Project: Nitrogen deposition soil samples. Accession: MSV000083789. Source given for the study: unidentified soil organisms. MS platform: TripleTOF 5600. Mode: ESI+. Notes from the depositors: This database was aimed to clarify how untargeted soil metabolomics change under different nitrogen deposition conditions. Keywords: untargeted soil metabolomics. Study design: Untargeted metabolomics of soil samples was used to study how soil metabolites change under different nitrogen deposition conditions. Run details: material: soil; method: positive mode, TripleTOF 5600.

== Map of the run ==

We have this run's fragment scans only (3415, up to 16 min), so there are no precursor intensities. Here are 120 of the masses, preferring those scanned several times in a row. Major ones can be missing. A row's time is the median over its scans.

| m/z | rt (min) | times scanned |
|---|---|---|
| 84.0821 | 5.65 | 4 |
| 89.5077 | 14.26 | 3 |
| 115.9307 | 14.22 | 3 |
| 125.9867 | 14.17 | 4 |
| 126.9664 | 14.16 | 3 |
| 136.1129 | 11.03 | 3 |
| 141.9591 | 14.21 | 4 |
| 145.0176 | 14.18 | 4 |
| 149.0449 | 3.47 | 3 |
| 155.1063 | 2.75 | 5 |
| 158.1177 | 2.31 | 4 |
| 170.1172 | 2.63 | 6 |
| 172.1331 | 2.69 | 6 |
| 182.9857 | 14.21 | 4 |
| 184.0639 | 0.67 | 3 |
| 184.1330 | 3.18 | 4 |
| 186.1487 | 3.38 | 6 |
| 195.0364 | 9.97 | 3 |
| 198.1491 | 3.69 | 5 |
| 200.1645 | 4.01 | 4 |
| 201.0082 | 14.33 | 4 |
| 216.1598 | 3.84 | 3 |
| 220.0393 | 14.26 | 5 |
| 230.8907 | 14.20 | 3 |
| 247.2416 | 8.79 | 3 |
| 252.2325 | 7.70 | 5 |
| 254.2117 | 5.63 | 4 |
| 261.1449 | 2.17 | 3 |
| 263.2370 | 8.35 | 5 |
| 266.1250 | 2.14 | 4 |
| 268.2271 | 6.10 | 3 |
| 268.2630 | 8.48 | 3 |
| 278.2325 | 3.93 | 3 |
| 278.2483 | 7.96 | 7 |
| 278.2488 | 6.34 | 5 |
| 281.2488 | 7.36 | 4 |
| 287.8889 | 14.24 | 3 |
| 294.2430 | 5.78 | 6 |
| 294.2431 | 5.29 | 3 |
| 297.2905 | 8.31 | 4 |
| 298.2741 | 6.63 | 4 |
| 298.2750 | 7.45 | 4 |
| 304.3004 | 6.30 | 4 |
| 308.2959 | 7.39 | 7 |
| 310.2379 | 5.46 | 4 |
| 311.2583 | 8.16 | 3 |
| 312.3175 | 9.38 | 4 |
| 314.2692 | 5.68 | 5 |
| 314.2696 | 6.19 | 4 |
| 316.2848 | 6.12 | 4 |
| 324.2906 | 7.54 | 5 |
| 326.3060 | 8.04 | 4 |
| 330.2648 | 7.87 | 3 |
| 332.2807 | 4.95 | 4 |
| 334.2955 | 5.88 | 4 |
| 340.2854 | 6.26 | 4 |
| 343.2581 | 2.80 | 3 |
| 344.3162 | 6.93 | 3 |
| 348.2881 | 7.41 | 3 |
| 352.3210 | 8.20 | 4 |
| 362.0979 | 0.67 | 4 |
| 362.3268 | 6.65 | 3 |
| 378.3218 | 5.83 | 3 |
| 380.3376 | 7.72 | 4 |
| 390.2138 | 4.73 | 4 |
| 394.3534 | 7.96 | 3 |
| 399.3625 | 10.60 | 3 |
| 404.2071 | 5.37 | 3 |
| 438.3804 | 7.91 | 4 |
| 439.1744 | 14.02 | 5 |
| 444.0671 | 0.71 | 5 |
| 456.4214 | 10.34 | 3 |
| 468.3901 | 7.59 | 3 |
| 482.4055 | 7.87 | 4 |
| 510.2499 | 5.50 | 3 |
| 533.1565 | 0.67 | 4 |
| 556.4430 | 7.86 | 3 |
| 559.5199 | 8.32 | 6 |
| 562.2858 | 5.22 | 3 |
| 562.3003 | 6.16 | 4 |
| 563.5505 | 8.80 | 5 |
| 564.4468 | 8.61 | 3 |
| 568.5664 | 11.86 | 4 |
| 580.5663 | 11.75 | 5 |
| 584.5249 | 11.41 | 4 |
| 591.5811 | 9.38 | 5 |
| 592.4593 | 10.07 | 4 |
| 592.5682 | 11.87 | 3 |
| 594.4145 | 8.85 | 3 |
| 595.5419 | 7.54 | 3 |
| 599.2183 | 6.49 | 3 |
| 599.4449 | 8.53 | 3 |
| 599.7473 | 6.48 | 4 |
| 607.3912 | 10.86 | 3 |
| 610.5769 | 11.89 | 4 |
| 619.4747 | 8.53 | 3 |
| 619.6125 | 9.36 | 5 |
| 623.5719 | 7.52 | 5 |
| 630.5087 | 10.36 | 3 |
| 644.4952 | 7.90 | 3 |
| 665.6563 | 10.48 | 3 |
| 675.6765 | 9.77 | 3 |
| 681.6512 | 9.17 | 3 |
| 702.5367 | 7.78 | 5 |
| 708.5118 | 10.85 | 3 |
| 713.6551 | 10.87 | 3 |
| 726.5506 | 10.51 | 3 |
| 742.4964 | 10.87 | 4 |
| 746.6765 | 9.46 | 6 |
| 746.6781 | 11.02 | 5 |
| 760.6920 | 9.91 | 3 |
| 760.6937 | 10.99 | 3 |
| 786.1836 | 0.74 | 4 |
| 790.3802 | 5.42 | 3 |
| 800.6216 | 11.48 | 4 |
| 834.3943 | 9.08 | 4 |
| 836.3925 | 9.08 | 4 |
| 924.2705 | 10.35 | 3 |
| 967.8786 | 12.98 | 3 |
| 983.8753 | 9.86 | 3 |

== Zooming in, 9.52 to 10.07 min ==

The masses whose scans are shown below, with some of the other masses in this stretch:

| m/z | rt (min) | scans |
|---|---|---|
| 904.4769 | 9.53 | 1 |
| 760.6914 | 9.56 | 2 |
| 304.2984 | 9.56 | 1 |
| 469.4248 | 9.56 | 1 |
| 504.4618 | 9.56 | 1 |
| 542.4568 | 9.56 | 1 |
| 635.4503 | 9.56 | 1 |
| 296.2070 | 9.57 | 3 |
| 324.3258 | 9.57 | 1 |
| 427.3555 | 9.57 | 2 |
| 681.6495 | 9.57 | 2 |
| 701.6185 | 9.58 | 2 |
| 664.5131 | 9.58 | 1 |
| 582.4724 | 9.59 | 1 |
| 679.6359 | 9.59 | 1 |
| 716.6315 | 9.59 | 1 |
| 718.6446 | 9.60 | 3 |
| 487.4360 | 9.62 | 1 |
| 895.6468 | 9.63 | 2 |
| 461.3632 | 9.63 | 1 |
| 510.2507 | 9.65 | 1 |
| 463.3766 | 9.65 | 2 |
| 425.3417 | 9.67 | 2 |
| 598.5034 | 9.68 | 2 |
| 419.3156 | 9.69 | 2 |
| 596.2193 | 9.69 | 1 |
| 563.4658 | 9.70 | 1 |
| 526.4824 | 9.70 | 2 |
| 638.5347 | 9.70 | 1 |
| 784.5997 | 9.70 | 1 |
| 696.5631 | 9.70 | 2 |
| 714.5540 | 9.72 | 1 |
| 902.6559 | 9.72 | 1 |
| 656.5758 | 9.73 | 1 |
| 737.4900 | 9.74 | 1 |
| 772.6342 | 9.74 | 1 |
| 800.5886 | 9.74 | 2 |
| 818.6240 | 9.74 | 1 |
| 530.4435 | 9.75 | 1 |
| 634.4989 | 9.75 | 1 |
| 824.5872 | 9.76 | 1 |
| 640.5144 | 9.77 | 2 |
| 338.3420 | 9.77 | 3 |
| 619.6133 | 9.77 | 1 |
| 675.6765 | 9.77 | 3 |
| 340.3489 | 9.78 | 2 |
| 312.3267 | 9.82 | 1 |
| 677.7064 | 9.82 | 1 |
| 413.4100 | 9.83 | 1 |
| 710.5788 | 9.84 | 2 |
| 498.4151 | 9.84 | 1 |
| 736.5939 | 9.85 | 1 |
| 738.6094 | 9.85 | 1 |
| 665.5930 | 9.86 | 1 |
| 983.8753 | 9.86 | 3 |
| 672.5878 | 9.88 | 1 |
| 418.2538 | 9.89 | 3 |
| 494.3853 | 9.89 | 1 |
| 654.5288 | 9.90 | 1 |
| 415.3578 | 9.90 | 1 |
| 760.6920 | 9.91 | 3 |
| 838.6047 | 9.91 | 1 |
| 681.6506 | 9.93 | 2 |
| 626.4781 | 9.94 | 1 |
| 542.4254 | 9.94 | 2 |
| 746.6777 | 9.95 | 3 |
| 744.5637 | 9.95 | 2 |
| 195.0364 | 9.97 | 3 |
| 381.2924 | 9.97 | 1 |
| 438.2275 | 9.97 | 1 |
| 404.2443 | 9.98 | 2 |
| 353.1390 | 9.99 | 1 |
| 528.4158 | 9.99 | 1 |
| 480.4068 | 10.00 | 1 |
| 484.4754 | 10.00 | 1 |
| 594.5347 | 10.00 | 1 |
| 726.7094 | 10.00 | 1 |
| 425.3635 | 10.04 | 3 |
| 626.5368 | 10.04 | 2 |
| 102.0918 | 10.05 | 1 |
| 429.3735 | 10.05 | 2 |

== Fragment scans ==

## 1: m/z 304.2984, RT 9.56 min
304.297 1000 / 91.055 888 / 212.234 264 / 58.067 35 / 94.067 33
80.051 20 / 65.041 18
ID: Small ions: 91.055 C7H7+. Commonly read as 91.055 (benzyl or tropylium), though other structures fit. Candidate ion formulas, none certain: C21H38N+ 0.13.

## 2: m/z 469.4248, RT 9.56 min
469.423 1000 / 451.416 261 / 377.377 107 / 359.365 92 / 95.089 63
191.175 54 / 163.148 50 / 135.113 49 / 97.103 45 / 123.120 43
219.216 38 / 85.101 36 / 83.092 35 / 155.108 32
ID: Probably MG 26:1, C29H56O4, as [M+H]+.
Peak assignments: 469.423 = C29H57O4+ precursor; 451.416 = C29H55O3+ (loss of H2O); 377.377 = C26H49O+ (loss of C3H8O3); 359.365 = C26H47+; 163.148 = C12H19+; 155.108 = C9H15O2+; 85.101 = C6H13+

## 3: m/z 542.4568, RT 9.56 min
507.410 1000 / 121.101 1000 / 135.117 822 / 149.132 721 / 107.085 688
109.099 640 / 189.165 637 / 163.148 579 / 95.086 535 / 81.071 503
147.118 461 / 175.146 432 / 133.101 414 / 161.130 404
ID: Small ions: 147.118 C11H15+, 135.117 C10H15+, 121.101 C9H13+, 81.071 C6H9+.

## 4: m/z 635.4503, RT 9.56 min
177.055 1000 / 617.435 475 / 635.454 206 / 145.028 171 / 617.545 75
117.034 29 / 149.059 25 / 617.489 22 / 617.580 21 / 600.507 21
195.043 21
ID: Tentatively COc1cc(C=CC(=O)OCCCCCCCCCCCCCCCCCCCCCCCC(=O)OCC(O)CO)ccc1O or a related isomer (C37H62O8, [M+H]+).
Structure candidates for C37H62O8 [M+H]+, most likely first: COc1cc(C=CC(=O)OCCCCCCCCCCCCCCCCCCCCCCCC(=O)OCC(O)CO)ccc1O: 36%; COc1cc(C=CC(=O)OCC(O)COC(=O)CCCCCCCCCCCCCCCCCCCCCCCO)ccc1O (in silico): 4%; none of these: 60%
Peak assignments: 635.454 = C37H63O8+ precursor; 177.055 = C10H9O3+; 145.028 = C9H5O2+

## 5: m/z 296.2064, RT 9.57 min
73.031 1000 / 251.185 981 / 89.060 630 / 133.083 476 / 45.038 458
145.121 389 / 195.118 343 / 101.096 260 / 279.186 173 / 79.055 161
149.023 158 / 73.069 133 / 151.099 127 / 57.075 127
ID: Precursor loses CH3NO to 251.185. Small ions: 89.060 C4H9O2+, 79.055 C6H7+. Commonly read as 89.060 (polyethylene glycol unit), though other structures fit.

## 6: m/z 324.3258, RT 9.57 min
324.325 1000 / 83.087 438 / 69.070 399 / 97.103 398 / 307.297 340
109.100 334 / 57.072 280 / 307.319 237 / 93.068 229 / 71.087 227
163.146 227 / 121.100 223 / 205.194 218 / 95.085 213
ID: Ion formula C21H42NO+; adduct and structure open. This scan alone may not settle the call.

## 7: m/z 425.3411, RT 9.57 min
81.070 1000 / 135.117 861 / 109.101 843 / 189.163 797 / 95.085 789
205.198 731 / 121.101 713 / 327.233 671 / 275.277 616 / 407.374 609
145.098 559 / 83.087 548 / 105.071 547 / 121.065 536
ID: Candidate ion formulas, none certain: C29H45O2+ 0.63. If C29H45O2+: assigned ions: 327.233 C22H31O2+, 275.277 C20H35+, 205.198 C15H25+, 189.163 C14H21+, 135.117 C10H15+, 121.101 C9H13+, 121.065 C8H9O+, 109.101 C8H13+, 105.071 C8H9+, 95.085 C7H11+, 83.087 C6H11+, 81.070 C6H9+.

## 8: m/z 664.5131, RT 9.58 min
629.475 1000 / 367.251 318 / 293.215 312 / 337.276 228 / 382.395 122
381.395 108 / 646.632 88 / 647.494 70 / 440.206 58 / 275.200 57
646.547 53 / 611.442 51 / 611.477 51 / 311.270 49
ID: Precursor loses H2O + NH3 to 629.475. Candidate ion formulas, none certain: C39H70NO7+ 0.40.

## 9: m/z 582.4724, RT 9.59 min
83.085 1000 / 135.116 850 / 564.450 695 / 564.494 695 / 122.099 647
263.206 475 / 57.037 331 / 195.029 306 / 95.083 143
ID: Ion formula probably C34H64NO6+.

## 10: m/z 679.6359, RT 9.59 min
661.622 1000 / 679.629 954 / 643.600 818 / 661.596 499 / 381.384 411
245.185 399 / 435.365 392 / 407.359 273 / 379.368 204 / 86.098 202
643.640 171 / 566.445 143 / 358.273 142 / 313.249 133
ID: Precursor loses H2O to 661.622. Small ions: 86.098 C5H12N+. Commonly read as 86.098 (leucine or isoleucine immonium), though other structures fit.

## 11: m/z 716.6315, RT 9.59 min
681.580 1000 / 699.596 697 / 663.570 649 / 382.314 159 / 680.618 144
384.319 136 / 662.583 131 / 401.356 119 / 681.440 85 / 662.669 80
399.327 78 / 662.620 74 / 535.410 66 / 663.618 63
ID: Candidate ion formulas, none certain: C42H87NO5P+ 0.19.

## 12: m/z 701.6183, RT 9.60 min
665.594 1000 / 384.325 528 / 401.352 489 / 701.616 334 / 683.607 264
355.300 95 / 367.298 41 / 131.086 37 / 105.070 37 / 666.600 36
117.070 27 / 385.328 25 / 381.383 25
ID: Tentatively CCCCCCC(O)CCCCCCCCCCC(=O)NCc1cccc(CNC(=O)CCCCCCCCCCC(O)CCCCCC)c1 or a related isomer (C44H80N2O4, [M+H]+). Class: Fatty Acyls.
Peak assignments: 701.616 = C44H81N2O4+ precursor; 683.607 = C44H79N2O3+ (loss of H2O); 665.594 = C44H77N2O2+ (loss of 2 H2O); 384.325 = C26H42NO+; 355.300 = C25H39O+

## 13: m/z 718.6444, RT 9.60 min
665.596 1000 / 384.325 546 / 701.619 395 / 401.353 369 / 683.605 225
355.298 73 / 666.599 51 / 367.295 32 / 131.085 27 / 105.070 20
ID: C44H84N3O4+; most likely C44H80N2O4 as [M+NH4]+. No structure assigned.
Peak assignments: 701.619 = C44H81N2O4+ (loss of NH3); 683.605 = C44H79N2O3+ (loss of H2O + NH3); 665.596 = C44H77N2O2+ (loss of 2 H2O + NH3); 401.353 = C26H45N2O+

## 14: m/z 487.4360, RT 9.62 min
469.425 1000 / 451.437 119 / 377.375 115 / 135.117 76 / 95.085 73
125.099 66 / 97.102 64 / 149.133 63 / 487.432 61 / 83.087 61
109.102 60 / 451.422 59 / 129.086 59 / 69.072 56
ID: Probably MG 26:0;O, C29H58O5, as [M+H]+.
Peak assignments: 487.432 = C29H59O5+ precursor; 469.425 = C29H57O4+ (loss of H2O); 149.133 = C11H17+; 135.117 = C10H15+; 109.102 = C8H13+; 97.102 = C7H13+; 95.085 = C7H11+; 83.087 = C6H11+

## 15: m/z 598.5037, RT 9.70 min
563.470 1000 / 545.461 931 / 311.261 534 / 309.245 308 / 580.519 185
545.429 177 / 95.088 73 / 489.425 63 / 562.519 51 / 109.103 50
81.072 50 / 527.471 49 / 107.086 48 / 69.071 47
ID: C35H68NO6+; most likely C35H64O6 as [M+NH4]+. No structure assigned.
Peak assignments: 563.470 = C35H63O5+ (loss of H2O + NH3); 545.461 = C35H61O4+ (loss of 2 H2O + NH3); 311.261 = C19H35O3+; 309.245 = C19H33O3+; 109.103 = C8H13+; 107.086 = C8H11+; 69.071 = C5H9+

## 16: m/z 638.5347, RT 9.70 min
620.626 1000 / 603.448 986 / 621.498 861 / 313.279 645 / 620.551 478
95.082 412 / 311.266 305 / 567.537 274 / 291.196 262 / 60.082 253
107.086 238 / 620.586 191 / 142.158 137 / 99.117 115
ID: Small ions: 107.086 C8H11+, 99.117 C7H15+, 60.082 C3H10N+.

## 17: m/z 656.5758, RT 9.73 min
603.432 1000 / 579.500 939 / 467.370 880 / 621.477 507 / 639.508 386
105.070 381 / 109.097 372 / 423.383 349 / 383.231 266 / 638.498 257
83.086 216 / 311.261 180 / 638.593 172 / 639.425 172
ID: Small ions: 83.086 C6H11+.

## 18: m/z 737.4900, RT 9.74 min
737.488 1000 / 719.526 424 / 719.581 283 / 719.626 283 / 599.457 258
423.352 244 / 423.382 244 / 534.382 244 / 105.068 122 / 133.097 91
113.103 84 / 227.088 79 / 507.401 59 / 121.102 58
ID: Small ions: 133.097 C5H13N2O2+, 121.102 C9H13+.

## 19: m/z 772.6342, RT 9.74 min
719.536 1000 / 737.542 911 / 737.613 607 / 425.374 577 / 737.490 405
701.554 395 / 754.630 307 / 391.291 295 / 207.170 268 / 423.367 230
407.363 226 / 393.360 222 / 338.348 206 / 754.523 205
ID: Precursor loses H2O to 754.630.

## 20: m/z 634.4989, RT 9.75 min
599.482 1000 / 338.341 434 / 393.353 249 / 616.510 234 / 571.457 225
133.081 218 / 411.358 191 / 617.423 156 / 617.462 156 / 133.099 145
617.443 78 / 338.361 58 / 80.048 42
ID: Ion formula probably C36H69NNaO6+. This ion alone may not settle the call.

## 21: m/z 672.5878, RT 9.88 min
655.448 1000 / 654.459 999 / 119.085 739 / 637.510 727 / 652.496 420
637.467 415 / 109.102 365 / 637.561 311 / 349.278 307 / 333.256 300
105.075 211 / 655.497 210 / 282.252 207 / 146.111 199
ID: Small ions: 109.102 C8H13+.

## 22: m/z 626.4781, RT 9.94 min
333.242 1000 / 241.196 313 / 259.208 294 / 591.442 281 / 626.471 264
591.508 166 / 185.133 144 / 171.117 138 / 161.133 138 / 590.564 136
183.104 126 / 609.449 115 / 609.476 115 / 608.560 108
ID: Fragments are those of a diacylglycerol. Mass fits DG 18:4_18:4, C39H60O5, as [M+NH4]+.
Peak assignments: 609.449 = C39H61O5+ (loss of NH3); 591.442 = C39H59O4+ (loss of H2O + NH3); 333.242 = C21H33O3+; 259.208 = C18H27O+; 241.196 = C18H25+; 185.133 = C14H17+; 171.117 = C13H15+; 161.133 = C12H17+

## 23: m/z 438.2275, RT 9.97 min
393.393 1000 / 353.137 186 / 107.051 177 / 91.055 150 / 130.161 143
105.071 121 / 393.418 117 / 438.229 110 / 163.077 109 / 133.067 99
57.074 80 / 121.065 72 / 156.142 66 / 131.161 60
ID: Ion formula probably C26H32NO5+. This scan alone may not settle the call. Much of the strong signal is not assigned to this ion.

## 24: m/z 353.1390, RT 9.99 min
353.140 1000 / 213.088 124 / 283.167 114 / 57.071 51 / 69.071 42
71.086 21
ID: Ion formula probably C19H22NaO5+. This ion alone may not settle the call.
Peak assignments: 353.140 = C19H22NaO5+ precursor; 213.088 = C12H14NaO2+; 71.086 = C5H11+; 69.071 = C5H9+; 57.071 = C4H9+

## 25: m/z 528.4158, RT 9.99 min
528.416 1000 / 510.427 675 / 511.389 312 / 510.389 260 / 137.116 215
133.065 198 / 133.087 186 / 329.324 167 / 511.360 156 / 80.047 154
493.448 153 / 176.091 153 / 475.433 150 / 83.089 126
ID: Precursor loses NH3 to 511.389.

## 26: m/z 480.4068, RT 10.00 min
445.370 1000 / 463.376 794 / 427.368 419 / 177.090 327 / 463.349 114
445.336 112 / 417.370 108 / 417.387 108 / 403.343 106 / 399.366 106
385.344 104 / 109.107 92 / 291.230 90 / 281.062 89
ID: Ion formula probably C29H54NO4+.
Peak assignments: 463.376 = C29H51O4+ (loss of NH3); 445.370 = C29H49O3+ (loss of H2O + NH3); 399.366 = C28H47O+; 385.344 = C27H45O+; 291.230 = C19H31O2+

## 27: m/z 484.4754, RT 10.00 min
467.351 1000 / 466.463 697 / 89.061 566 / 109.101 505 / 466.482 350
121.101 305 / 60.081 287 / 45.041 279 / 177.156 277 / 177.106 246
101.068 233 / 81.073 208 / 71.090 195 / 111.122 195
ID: Precursor loses H2O to 466.463. Small ions: 60.081 C3H10N+.

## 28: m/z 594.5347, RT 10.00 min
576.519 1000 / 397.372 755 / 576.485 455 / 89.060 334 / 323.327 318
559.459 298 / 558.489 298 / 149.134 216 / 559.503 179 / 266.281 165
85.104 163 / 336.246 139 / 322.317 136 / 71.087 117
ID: Small ions: 149.134 C11H17+, 89.060 C4H9O2+. Commonly read as 89.060 (polyethylene glycol unit), though other structures fit.

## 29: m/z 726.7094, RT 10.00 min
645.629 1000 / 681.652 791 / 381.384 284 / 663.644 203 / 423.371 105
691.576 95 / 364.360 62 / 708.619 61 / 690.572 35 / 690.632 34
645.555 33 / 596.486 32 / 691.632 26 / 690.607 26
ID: Precursor loses C2H7N to 681.652. Candidate ion formulas, none certain: C49H92NO2+ 0.41.

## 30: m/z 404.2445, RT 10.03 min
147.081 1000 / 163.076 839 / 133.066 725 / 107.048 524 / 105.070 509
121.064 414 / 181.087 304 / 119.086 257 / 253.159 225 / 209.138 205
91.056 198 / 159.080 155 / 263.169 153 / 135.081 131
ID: C23H34NO5+; most likely C23H33NO5 as [M+H]+. No structure assigned.
Peak assignments: 253.159 = C18H21O+; 209.138 = C9H21O5+; 181.087 = C10H13O3+; 163.076 = C10H11O2+; 159.080 = C11H11O+; 147.081 = C10H11O+; 135.081 = C9H11O+; 133.066 = C9H9O+; 121.064 = C8H9O+; 119.086 = C9H11+; 107.048 = C7H7O+; 105.070 = C8H9+

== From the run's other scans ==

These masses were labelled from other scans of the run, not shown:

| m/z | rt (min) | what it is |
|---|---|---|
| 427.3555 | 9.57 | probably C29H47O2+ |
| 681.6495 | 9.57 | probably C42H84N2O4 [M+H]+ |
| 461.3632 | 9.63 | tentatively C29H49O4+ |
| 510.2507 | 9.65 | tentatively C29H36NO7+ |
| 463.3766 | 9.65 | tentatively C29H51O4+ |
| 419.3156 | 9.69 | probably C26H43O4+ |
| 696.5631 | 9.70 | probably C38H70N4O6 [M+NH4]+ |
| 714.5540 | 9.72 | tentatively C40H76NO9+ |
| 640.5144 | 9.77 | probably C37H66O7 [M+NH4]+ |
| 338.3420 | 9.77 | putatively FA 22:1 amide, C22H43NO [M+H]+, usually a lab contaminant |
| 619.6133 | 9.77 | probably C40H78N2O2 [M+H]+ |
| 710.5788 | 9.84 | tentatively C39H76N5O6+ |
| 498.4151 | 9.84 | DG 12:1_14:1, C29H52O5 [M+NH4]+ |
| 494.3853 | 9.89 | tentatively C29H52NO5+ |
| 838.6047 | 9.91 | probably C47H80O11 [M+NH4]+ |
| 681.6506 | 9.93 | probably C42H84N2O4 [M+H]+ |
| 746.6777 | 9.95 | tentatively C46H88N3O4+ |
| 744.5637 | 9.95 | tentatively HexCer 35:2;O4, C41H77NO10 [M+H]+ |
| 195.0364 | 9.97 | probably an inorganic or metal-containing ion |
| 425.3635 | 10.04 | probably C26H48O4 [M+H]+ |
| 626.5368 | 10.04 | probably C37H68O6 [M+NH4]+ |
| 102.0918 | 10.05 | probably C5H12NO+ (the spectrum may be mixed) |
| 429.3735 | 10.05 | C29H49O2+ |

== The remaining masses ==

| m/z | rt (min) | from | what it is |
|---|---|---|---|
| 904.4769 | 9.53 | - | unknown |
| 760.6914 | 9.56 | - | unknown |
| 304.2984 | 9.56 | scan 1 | unknown |
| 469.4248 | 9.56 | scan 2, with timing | likely MG 26:1, C29H56O4 [M+H]+, though it may just be [M+H-H2O]+ of the molecule that gives 487.4360 (likely MG 26:0;O) |
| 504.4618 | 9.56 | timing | probably [M+NH4]+ of the molecule that gives 487.4360 (likely MG 26:0;O) |
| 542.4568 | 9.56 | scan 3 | unknown |
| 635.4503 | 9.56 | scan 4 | tentatively COc1cc(C=CC(=O)OCCCCCCCCCCCCCCCCCCCCCCCC(=O)OCC(O)CO)ccc1O or an isomer, C37H62O8 [M+H]+ |
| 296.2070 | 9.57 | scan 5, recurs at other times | unknown (perhaps background, or a peak's tail) |
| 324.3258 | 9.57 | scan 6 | probably C21H42NO+ |
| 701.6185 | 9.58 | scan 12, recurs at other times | tentatively CCCCCCC(O)CCCCCCCCCCC(=O)NCc1cccc(CNC(=O)CCCCCCCCCCC(O)CCCCCC)c1 or an isomer, C44H80N2O4 [M+H]+, usually a lab contaminant (perhaps background, or a peak's tail) |
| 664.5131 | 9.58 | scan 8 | unknown |
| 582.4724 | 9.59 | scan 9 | tentatively C34H64NO6+ |
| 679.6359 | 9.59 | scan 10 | unknown |
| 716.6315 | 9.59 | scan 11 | unknown |
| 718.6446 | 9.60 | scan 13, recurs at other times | probably C44H80N2O4 [M+NH4]+ (perhaps background, or a peak's tail) |
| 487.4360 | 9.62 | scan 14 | likely MG 26:0;O, C29H58O5 [M+H]+ |
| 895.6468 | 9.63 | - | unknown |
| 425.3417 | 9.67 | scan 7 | unknown |
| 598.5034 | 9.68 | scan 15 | probably C35H64O6 [M+NH4]+ |
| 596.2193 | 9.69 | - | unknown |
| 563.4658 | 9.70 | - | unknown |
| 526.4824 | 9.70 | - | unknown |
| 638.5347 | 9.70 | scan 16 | unknown |
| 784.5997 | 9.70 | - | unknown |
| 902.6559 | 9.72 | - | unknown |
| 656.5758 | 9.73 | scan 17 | unknown |
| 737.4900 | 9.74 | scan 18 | unknown |
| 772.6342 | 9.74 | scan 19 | unknown |
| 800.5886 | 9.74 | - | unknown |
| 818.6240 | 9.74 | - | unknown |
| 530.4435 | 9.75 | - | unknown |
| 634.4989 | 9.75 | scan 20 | tentatively C36H69NNaO6+ |
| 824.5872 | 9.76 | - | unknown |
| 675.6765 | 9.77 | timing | probably [2M+H]+ of the molecule that gives 338.3420 (putatively FA 22:1 amide), usually a lab contaminant |
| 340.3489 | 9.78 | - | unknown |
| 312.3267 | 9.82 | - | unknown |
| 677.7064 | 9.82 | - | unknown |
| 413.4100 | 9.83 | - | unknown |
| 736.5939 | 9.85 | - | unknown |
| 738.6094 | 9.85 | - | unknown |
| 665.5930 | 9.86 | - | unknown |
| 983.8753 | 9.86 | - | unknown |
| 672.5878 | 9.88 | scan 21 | unknown |
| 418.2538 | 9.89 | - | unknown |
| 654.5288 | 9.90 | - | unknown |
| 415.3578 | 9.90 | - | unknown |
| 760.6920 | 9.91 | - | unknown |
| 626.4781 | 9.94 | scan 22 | DG 18:4_18:4, C39H60O5 [M+NH4]+ |
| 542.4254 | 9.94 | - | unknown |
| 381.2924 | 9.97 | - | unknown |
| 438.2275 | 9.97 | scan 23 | tentatively C26H32NO5+ (the spectrum may be mixed) |
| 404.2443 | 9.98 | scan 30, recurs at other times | probably C23H33NO5 [M+H]+ (perhaps background, or a peak's tail) |
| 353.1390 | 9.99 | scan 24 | tentatively C19H22NaO5+ |
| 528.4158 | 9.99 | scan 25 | unknown |
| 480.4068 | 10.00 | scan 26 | tentatively C29H54NO4+ |
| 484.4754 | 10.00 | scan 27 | unknown |
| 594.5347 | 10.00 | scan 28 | unknown |
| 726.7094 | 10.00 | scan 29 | unknown |

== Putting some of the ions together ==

- At 9.62 min, 2 masses probably come from one molecule, likely MG 26:0;O (C29H58O5): 487.4360 [M+H]+ and 504.4618 [M+NH4]+.
- At 9.77 min, 2 masses probably come from one molecule, putatively FA 22:1 amide (C22H43NO), usually a lab contaminant: 338.3420 [M+H]+ and 675.6765 [2M+H]+.